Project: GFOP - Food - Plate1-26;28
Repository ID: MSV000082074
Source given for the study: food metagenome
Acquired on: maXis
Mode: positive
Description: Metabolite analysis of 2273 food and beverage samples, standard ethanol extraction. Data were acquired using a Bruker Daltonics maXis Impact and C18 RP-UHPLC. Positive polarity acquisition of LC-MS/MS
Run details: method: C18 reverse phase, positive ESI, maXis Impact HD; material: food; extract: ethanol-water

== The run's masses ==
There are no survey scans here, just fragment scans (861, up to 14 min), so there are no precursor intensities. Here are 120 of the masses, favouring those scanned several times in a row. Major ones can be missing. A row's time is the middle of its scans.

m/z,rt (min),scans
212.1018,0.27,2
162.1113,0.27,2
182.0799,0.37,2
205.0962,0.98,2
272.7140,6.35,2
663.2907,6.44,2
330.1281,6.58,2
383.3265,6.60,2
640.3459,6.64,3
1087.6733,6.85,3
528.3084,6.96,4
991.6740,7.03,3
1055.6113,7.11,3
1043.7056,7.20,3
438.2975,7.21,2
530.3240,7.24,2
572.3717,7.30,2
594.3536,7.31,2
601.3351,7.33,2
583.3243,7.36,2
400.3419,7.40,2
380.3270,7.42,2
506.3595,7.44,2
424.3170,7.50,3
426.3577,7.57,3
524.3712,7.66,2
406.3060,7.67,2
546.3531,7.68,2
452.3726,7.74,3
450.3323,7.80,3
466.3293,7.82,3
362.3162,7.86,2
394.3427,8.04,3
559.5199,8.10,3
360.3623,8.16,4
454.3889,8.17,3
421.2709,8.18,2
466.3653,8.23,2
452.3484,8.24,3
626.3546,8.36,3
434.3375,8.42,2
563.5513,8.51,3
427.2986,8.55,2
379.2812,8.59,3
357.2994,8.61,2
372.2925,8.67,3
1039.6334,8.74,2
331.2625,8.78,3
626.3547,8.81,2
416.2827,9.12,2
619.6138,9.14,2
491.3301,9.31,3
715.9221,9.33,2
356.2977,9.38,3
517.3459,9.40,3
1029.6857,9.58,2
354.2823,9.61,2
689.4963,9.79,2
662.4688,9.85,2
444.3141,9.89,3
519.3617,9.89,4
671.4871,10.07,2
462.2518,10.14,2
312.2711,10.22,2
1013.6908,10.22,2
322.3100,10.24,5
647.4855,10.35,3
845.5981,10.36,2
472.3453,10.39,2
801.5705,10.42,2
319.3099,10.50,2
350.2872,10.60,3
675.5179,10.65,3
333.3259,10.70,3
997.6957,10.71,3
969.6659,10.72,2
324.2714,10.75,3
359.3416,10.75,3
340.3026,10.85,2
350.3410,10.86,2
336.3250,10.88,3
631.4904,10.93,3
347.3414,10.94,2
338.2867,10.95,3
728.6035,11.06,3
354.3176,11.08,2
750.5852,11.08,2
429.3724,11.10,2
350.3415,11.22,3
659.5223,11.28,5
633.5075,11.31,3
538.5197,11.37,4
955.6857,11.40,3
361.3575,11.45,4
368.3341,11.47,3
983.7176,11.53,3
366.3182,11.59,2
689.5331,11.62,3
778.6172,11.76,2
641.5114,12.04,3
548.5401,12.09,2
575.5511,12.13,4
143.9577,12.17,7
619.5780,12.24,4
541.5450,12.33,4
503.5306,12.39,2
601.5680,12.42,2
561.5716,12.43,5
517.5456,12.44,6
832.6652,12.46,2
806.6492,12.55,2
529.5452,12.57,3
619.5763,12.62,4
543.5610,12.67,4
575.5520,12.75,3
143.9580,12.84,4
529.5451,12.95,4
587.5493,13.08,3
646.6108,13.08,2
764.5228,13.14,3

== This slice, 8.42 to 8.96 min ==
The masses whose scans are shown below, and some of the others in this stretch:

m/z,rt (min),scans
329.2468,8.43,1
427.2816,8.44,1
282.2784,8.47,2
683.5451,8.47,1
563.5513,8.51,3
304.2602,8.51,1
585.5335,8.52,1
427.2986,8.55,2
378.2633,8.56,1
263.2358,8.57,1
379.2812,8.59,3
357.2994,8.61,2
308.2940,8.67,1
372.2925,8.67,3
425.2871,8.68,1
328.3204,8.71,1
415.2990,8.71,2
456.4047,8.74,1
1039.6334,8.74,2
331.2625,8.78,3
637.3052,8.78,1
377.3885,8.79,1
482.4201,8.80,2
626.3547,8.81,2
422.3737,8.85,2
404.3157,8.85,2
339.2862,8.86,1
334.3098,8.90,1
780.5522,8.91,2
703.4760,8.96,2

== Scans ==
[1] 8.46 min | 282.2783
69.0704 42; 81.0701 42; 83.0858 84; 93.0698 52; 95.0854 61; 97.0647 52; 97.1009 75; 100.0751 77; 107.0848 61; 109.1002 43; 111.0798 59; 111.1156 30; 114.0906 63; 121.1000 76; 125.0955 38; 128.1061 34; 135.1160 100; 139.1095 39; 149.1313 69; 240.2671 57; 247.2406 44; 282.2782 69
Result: Ion formula C18H36NO+; adduct and structure open. Confidence 1.00. Class: Fatty Acyls.
Annotated peaks:
  m/z 282.2782 C18H36NO+ precursor
  m/z 247.2406 C18H31+
  m/z 240.2671 C16H34N+
  m/z 149.1313 C11H17+
  m/z 135.1160 C10H15+
  m/z 128.1061 C7H14NO+
  m/z 125.0955 C8H13O+
  m/z 121.1000 C9H13+
  m/z 114.0906 C6H12NO+
  m/z 111.1156 C8H15+
  m/z 111.0798 C7H11O+
  m/z 109.1002 C8H13+
  m/z 107.0848 C8H11+
  m/z 100.0751 C5H10NO+
  m/z 97.1009 C7H13+
  m/z 97.0647 C6H9O+
  m/z 95.0854 C7H11+
  m/z 93.0698 C7H9+
  m/z 83.0858 C6H11+
  m/z 81.0701 C6H9+
  m/z 69.0704 C5H9+

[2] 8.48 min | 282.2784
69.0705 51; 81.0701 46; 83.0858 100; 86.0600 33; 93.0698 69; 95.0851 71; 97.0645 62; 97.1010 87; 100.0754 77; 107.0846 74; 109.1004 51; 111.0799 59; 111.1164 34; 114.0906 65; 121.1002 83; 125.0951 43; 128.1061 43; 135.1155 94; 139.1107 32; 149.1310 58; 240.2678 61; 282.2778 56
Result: Ion formula C18H36NO+; adduct and structure open. Confidence 1.00. Class: Fatty Acyls.
Annotated peaks:
  m/z 282.2778 C18H36NO+ precursor
  m/z 240.2678 C16H34N+
  m/z 149.1310 C11H17+
  m/z 139.1107 C9H15O+
  m/z 135.1155 C10H15+
  m/z 128.1061 C7H14NO+
  m/z 125.0951 C8H13O+
  m/z 121.1002 C9H13+
  m/z 114.0906 C6H12NO+
  m/z 111.1164 C8H15+
  m/z 111.0799 C7H11O+
  m/z 109.1004 C8H13+
  m/z 107.0846 C8H11+
  m/z 100.0754 C5H10NO+
  m/z 97.1010 C7H13+
  m/z 97.0645 C6H9O+
  m/z 95.0851 C7H11+
  m/z 93.0698 C7H9+
  m/z 86.0600 C4H8NO+
  m/z 83.0858 C6H11+
  m/z 81.0701 C6H9+

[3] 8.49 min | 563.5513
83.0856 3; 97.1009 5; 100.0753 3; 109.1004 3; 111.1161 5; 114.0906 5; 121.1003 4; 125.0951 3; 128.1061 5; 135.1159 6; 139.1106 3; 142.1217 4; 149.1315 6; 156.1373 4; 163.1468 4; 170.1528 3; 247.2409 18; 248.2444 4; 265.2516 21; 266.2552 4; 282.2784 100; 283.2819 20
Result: Ion formula C36H71N2O2+; adduct and structure open. Confidence 1.00. Class: Fatty Acyls.
Annotated peaks:
  m/z 282.2784 C18H36NO+
  m/z 265.2516 C18H33O+
  m/z 247.2409 C18H31+
  m/z 149.1315 C11H17+
  m/z 142.1217 C8H16NO+
  m/z 135.1159 C10H15+
  m/z 128.1061 C7H14NO+
  m/z 114.0906 C6H12NO+
  m/z 111.1161 C8H15+
  m/z 97.1009 C7H13+

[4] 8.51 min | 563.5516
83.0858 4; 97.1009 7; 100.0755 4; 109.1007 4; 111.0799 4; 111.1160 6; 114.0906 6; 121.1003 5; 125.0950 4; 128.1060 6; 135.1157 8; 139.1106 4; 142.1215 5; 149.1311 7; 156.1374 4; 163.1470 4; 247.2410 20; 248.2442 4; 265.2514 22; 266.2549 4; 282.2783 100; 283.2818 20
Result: Ion formula C36H71N2O2+; adduct and structure open. Confidence 1.00. Class: Fatty Acyls.
Annotated peaks:
  m/z 282.2783 C18H36NO+
  m/z 265.2514 C18H33O+
  m/z 247.2410 C18H31+
  m/z 163.1470 C12H19+
  m/z 149.1311 C11H17+
  m/z 142.1215 C8H16NO+
  m/z 135.1157 C10H15+
  m/z 128.1060 C7H14NO+
  m/z 121.1003 C9H13+
  m/z 114.0906 C6H12NO+
  m/z 111.1160 C8H15+
  m/z 97.1009 C7H13+
  m/z 83.0858 C6H11+

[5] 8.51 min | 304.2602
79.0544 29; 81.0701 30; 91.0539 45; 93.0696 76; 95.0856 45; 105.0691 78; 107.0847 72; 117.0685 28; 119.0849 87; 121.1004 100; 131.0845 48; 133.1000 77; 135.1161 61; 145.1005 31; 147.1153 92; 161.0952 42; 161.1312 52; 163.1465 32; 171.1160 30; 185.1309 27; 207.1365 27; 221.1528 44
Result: Tentatively the lipid FA 18:1 amide (C18H35NO, [M+Na]+). This ion alone may not settle the call. Confidence 0.59.
Annotated peaks:
  m/z 163.1465 C12H19+
  m/z 161.1312 C12H17+
  m/z 147.1153 C11H15+
  m/z 135.1161 C10H15+
  m/z 133.1000 C10H13+
  m/z 121.1004 C9H13+
  m/z 119.0849 C9H11+
  m/z 107.0847 C8H11+
  m/z 105.0691 C8H9+
  m/z 95.0856 C7H11+
  m/z 93.0696 C7H9+
  m/z 91.0539 C7H7+
  m/z 81.0701 C6H9+
  m/z 79.0544 C6H7+

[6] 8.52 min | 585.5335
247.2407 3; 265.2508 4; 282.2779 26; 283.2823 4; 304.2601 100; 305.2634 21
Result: Ion formula C36H70N2NaO2+; adduct and structure open. Confidence 0.94.
Annotated peaks:
  m/z 282.2779 C18H36NO+

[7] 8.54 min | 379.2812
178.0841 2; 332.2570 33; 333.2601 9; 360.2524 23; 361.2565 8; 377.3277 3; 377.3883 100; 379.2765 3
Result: Ion formula C21H40NaO4+; adduct and structure open. This ion alone may not settle the call. Some main peaks are unassigned, so the spectrum may be mixed.

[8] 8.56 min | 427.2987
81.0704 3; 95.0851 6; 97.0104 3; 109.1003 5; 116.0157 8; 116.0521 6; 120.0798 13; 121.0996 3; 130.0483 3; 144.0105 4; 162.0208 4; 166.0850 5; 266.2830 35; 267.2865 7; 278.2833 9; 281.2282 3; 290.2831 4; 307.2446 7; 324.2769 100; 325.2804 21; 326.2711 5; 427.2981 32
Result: C23H43N2O3S+; most likely C23H42N2O3S as [M+H]+. No structure assigned. Confidence 0.88. Class: Carboxylic acids and derivatives.
Annotated peaks:
  m/z 427.2981 C23H43N2O3S+ precursor
  m/z 307.2446 C20H35S+
  m/z 278.2833 C19H36N+
  m/z 266.2830 C18H36N+
  m/z 166.0850 C9H12NO2+
  m/z 162.0208 C5H8NO3S+
  m/z 120.0798 C8H10N+
  m/z 116.0521 C5H10NS+
  m/z 116.0157 C4H6NOS+
  m/z 109.1003 C8H13+
  m/z 95.0851 C7H11+
Chance of each structure for C23H42N2O3S [M+H]+:
  11% CCCCCCCCC=CCCCCCCCC1NC(C(=O)NCC(=O)O)CS1 (in silico)
  5% CCCCCC=CCC=CCCCCCCCCNC(CS)C(=O)NCC(=O)O (in silico)
  84% something else

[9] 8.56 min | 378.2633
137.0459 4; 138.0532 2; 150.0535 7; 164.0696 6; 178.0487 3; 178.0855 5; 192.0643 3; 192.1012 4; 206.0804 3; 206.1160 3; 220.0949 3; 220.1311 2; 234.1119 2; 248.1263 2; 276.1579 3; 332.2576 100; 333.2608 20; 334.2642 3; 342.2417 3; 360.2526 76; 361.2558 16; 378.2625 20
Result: Ion formula C22H36NO4+; adduct and structure open. Confidence 0.99.
Annotated peaks:
  m/z 378.2625 C22H36NO4+ precursor
  m/z 360.2526 C22H34NO3+
  m/z 332.2576 C21H34NO2+
  m/z 178.0855 C10H12NO2+
  m/z 164.0696 C9H10NO2+
  m/z 150.0535 C8H8NO2+

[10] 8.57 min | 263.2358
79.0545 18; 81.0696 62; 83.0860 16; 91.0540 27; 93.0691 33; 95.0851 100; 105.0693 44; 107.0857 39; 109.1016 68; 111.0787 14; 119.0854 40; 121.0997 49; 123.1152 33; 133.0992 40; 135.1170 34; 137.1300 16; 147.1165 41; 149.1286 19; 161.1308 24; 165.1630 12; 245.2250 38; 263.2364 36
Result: Ion formula C18H31O+; adduct and structure open. May be an in-source fragment. Confidence 1.00.
Annotated peaks:
  m/z 263.2364 C18H31O+ precursor
  m/z 245.2250 C18H29+
  m/z 165.1630 C12H21+
  m/z 161.1308 C12H17+
  m/z 147.1165 C11H15+
  m/z 135.1170 C10H15+
  m/z 123.1152 C9H15+
  m/z 121.0997 C9H13+
  m/z 119.0854 C9H11+
  m/z 107.0857 C8H11+
  m/z 105.0693 C8H9+
  m/z 95.0851 C7H11+
  m/z 93.0691 C7H9+
  m/z 91.0540 C7H7+
  m/z 83.0860 C6H11+
  m/z 81.0696 C6H9+
  m/z 79.0545 C6H7+

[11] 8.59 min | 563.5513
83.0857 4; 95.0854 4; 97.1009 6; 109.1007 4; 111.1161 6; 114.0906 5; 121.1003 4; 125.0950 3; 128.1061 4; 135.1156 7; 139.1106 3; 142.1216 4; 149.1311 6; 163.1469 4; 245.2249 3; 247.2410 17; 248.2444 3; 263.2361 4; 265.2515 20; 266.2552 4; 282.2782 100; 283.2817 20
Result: Elutes with scan 5, and together they fit one molecule, C18H35NO, as [M+Na]+ there and [2M+H]+ here. That would make the ion C36H71N2O2+.
Annotated peaks:
  m/z 282.2782 C18H36NO+
  m/z 265.2515 C18H33O+
  m/z 247.2410 C18H31+
  m/z 163.1469 C12H19+
  m/z 149.1311 C11H17+
  m/z 142.1216 C8H16NO+
  m/z 135.1156 C10H15+
  m/z 128.1061 C7H14NO+
  m/z 121.1003 C9H13+
  m/z 114.0906 C6H12NO+
  m/z 111.1161 C8H15+
  m/z 97.1009 C7H13+

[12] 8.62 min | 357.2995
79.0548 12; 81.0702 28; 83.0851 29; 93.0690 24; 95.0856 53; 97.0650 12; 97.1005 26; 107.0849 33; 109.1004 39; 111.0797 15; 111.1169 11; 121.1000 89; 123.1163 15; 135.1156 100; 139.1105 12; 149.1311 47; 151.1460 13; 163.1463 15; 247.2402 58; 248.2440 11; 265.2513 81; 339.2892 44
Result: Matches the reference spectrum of MG 18:1: C21H40O4, ion [M+H]+. Belongs to monoacylglycerol.
Annotated peaks:
  m/z 265.2513 C18H33O+
  m/z 247.2402 C18H31+
  m/z 163.1463 C12H19+
  m/z 149.1311 C11H17+
  m/z 139.1105 C9H15O+
  m/z 135.1156 C10H15+
  m/z 123.1163 C9H15+
  m/z 121.1000 C9H13+
  m/z 111.1169 C8H15+
  m/z 111.0797 C7H11O+
  m/z 109.1004 C8H13+
  m/z 107.0849 C8H11+
  m/z 97.1005 C7H13+
  m/z 97.0650 C6H9O+
  m/z 95.0856 C7H11+
  m/z 93.0690 C7H9+
  m/z 83.0851 C6H11+
  m/z 81.0702 C6H9+

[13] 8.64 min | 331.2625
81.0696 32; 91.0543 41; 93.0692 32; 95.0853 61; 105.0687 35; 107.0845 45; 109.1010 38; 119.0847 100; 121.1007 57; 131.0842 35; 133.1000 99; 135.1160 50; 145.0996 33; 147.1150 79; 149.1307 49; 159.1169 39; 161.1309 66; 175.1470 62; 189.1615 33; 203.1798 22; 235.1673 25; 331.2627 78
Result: C22H35O2+; most likely C22H34O2 as [M+H]+. No structure assigned. Confidence 0.71.
Annotated peaks:
  m/z 331.2627 C22H35O2+ precursor
  m/z 235.1673 C15H23O2+
  m/z 175.1470 C13H19+
  m/z 161.1309 C12H17+
  m/z 149.1307 C11H17+
  m/z 147.1150 C11H15+
  m/z 145.0996 C11H13+
  m/z 135.1160 C10H15+
  m/z 133.1000 C10H13+
  m/z 131.0842 C10H11+
  m/z 121.1007 C9H13+
  m/z 119.0847 C9H11+
  m/z 109.1010 C8H13+
  m/z 107.0845 C8H11+
  m/z 105.0687 C8H9+
  m/z 95.0853 C7H11+
  m/z 93.0692 C7H9+
  m/z 91.0543 C7H7+
  m/z 81.0696 C6H9+

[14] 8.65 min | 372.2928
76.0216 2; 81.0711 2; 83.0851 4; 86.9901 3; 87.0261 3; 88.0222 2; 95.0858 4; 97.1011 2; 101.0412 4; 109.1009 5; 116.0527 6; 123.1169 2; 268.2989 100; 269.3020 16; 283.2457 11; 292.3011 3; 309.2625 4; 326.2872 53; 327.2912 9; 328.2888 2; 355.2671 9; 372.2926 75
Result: C21H42NO2S+; most likely C21H41NO2S as [M+H]+. No structure assigned. Confidence 0.95. Class: Carboxylic acids and derivatives.
Annotated peaks:
  m/z 372.2926 C21H42NO2S+ precursor
  m/z 326.2872 C20H40NS+
  m/z 268.2989 C18H38N+
  m/z 116.0527 C5H10NS+
  m/z 109.1009 C8H13+
  m/z 101.0412 C5H9S+
Chance of each structure for C21H41NO2S [M+H]+:
  22% CCCCCCCCCCCCCCCCCC1NC(C(=O)O)CS1 (in silico)
  78% something else

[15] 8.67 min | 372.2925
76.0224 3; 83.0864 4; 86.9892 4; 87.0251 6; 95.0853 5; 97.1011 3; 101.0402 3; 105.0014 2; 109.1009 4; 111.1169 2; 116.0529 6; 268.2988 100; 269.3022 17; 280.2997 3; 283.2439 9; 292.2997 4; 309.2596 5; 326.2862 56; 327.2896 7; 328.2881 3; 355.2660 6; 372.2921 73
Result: C21H42NO2S+; most likely C21H41NO2S as [M+H]+. No structure assigned. Confidence 0.94. Class: Carboxylic acids and derivatives.
Annotated peaks:
  m/z 372.2921 C21H42NO2S+ precursor
  m/z 355.2660 C21H39O2S+
  m/z 326.2862 C20H40NS+
  m/z 309.2596 C20H37S+
  m/z 292.2997 C20H38N+
  m/z 283.2439 C18H35S+
  m/z 268.2988 C18H38N+
  m/z 116.0529 C5H10NS+
  m/z 95.0853 C7H11+
  m/z 87.0251 C4H7S+
Chance of each structure for C21H41NO2S [M+H]+:
  22% CCCCCCCCCCCCCCCCCC1NC(C(=O)O)CS1 (in silico)
  78% something else

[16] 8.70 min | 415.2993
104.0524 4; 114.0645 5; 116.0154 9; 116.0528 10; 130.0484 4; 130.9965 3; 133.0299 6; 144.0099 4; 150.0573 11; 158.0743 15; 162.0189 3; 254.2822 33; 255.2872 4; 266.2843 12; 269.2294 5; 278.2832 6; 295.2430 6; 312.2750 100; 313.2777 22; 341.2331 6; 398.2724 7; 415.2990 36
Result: Formula candidates: C22H43N2O3S+, score 0.42. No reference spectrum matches.

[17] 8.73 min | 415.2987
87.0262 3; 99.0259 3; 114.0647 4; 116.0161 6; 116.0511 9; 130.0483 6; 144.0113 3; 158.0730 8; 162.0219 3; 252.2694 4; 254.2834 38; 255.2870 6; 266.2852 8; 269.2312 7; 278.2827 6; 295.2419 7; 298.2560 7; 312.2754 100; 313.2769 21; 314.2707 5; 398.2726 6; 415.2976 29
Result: Formula candidates: C22H43N2O3S+, score 0.57. If right, neutral C22H42N2O3S, [M+H]+. Under C22H43N2O3S+: assigned ions: 298.2560 C18H36NS+, 278.2827 C19H36N+, 254.2834 C17H36N+, 130.0483 C5H8NO3+, 116.0161 C4H6NOS+. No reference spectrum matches.

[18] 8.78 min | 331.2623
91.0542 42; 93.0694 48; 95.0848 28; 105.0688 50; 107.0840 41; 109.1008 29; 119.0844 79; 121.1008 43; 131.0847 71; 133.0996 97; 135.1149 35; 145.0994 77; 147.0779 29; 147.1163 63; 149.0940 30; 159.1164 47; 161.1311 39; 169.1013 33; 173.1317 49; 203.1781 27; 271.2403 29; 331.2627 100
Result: C22H35O2+; most likely C22H34O2 as [M+H]+. No structure assigned. Confidence 0.78. Class: Fatty Acyls.
Annotated peaks:
  m/z 331.2627 C22H35O2+ precursor
  m/z 271.2403 C20H31+
  m/z 203.1781 C15H23+
  m/z 173.1317 C13H17+
  m/z 161.1311 C12H17+
  m/z 159.1164 C12H15+
  m/z 147.1163 C11H15+
  m/z 145.0994 C11H13+
  m/z 133.0996 C10H13+
  m/z 131.0847 C10H11+
  m/z 121.1008 C9H13+
  m/z 119.0844 C9H11+
  m/z 109.1008 C8H13+
  m/z 107.0840 C8H11+
  m/z 105.0688 C8H9+
  m/z 95.0848 C7H11+
  m/z 93.0694 C7H9+
  m/z 91.0542 C7H7+

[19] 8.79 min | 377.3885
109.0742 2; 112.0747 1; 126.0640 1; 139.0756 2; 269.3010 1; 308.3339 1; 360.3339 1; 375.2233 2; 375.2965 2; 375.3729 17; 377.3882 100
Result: Formula candidates: C25H49N2+, score 0.17. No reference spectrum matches.

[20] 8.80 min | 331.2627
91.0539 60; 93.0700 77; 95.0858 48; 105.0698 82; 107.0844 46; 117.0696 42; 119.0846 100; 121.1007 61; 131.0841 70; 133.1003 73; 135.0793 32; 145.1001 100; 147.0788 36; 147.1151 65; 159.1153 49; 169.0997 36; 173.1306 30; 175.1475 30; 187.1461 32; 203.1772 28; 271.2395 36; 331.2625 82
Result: C22H35O2+; most likely C22H34O2 as [M+H]+. No structure assigned. Confidence 0.79. Class: Fatty Acyls.
Annotated peaks:
  m/z 331.2625 C22H35O2+ precursor
  m/z 271.2395 C20H31+
  m/z 203.1772 C15H23+
  m/z 187.1461 C14H19+
  m/z 175.1475 C13H19+
  m/z 173.1306 C13H17+
  m/z 169.0997 C13H13+
  m/z 159.1153 C12H15+
  m/z 147.1151 C11H15+
  m/z 147.0788 C10H11O+
  m/z 145.1001 C11H13+
  m/z 135.0793 C9H11O+
  m/z 133.1003 C10H13+
  m/z 131.0841 C10H11+
  m/z 121.1007 C9H13+
  m/z 119.0846 C9H11+
  m/z 117.0696 C9H9+
  m/z 107.0844 C8H11+
  m/z 105.0698 C8H9+
  m/z 95.0858 C7H11+
  m/z 93.0700 C7H9+
  m/z 91.0539 C7H7+

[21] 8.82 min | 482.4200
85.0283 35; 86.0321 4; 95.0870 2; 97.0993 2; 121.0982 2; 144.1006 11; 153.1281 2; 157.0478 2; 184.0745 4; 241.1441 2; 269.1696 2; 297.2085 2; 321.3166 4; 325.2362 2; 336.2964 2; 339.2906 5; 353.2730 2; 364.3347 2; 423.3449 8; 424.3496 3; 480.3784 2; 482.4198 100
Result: Lipid: CAR 22:1 (C29H55NO4, [M+H]+). Double-bond position and branching are not determined.
Annotated peaks:
  m/z 482.4198 C29H56NO4+ precursor
  m/z 423.3449 C26H47O4+
  m/z 325.2362 C19H33O4+
  m/z 157.0478 C7H9O4+
  m/z 144.1006 C7H14NO2+
  m/z 85.0283 C4H5O2+

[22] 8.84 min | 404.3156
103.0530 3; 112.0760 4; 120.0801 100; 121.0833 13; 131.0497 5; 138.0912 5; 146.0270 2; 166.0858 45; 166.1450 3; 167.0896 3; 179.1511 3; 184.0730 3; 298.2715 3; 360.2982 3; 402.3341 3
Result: C25H41NO3, seen as [M+H]+. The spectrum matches Phe-C16:0, CCCCCCCCCCCCCCCC(=O)NC(Cc1ccccc1)C(=O)O (MSI level 2). Ambiguous: FA 16:0 amide of phenylalanine fits too.
Annotated peaks:
  m/z 166.0858 C9H12NO2+
  m/z 120.0801 C8H10N+
  m/z 103.0530 C8H7+

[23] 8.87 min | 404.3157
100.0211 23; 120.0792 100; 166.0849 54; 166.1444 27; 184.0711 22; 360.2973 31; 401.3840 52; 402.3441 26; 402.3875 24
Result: [M+H]+ of C25H41NO3; probably Phe-C16:0, CCCCCCCCCCCCCCCC(=O)NC(Cc1ccccc1)C(=O)O or a near isomer.

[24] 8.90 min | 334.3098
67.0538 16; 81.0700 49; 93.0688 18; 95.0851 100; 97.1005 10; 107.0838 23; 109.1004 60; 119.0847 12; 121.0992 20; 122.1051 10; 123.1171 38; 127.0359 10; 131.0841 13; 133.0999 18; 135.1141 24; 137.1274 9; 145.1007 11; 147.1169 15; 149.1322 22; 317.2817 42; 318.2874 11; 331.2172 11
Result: Ion formula C22H40NO+; adduct and structure open. Confidence 1.00.
Annotated peaks:
  m/z 317.2817 C22H37O+
  m/z 149.1322 C11H17+
  m/z 147.1169 C11H15+
  m/z 145.1007 C11H13+
  m/z 133.0999 C10H13+
  m/z 131.0841 C10H11+
  m/z 123.1171 C9H15+
  m/z 119.0847 C9H11+
  m/z 109.1004 C8H13+
  m/z 97.1005 C7H13+
  m/z 95.0851 C7H11+
  m/z 93.0688 C7H9+
  m/z 81.0700 C6H9+
  m/z 67.0538 C5H7+

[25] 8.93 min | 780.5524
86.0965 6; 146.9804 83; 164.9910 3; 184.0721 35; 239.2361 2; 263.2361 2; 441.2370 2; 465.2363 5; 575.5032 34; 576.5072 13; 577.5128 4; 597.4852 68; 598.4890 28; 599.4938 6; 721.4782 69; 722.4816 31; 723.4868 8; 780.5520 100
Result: Neutral losses: C3H9N to 721.4782. Small ions: 86.0965 C5H12N+. No confident formula. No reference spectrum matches.

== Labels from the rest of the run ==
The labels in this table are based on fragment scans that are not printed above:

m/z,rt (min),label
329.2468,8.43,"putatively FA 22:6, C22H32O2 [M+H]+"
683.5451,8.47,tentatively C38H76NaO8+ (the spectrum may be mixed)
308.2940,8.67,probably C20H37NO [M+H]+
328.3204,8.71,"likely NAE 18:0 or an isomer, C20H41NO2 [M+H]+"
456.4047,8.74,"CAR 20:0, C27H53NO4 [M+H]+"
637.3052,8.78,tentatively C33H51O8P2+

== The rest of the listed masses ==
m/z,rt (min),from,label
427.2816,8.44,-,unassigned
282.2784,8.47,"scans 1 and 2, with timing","probably [M+H]+ of the molecule that gives 304.2602 (tentatively FA 18:1 amide), usually a lab contaminant"
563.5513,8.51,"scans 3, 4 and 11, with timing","probably [2M+H]+ of the molecule that gives 304.2602 (tentatively FA 18:1 amide), usually a lab contaminant"
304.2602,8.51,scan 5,"tentatively FA 18:1 amide, C18H35NO [M+Na]+, usually a lab contaminant"
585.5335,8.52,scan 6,C36H70N2NaO2+
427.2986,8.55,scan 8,probably C23H42N2O3S [M+H]+
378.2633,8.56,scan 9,C22H36NO4+
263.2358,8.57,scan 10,C18H31O+
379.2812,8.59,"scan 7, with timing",probably [M+Na]+ of the molecule that gives 357.2994 (putatively MG 18:1)
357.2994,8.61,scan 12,"putatively MG 18:1, C21H40O4 [M+H]+"
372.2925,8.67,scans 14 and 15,probably C21H41NO2S [M+H]+
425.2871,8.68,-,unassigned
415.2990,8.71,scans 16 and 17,unassigned
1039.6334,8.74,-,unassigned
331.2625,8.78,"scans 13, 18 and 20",probably C22H34O2 [M+H]+
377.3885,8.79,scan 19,unassigned
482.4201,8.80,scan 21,"CAR 22:1, C29H55NO4 [M+H]+"
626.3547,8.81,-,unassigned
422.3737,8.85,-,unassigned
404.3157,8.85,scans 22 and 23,"putatively Phe-C16:0 or an isomer, C25H41NO3 [M+H]+"
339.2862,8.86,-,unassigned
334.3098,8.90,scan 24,C22H40NO+
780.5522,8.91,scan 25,unassigned
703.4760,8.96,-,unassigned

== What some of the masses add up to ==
- At 8.51 min, 3 masses probably come from one molecule, tentatively FA 18:1 amide (C18H35NO), usually a lab contaminant: 304.2602 [M+Na]+, 282.2784 [M+H]+ and 563.5513 [2M+H]+.
- At 8.61 min, 2 masses probably come from one molecule, putatively MG 18:1 (C21H40O4): 357.2994 [M+H]+ and 379.2812 [M+Na]+.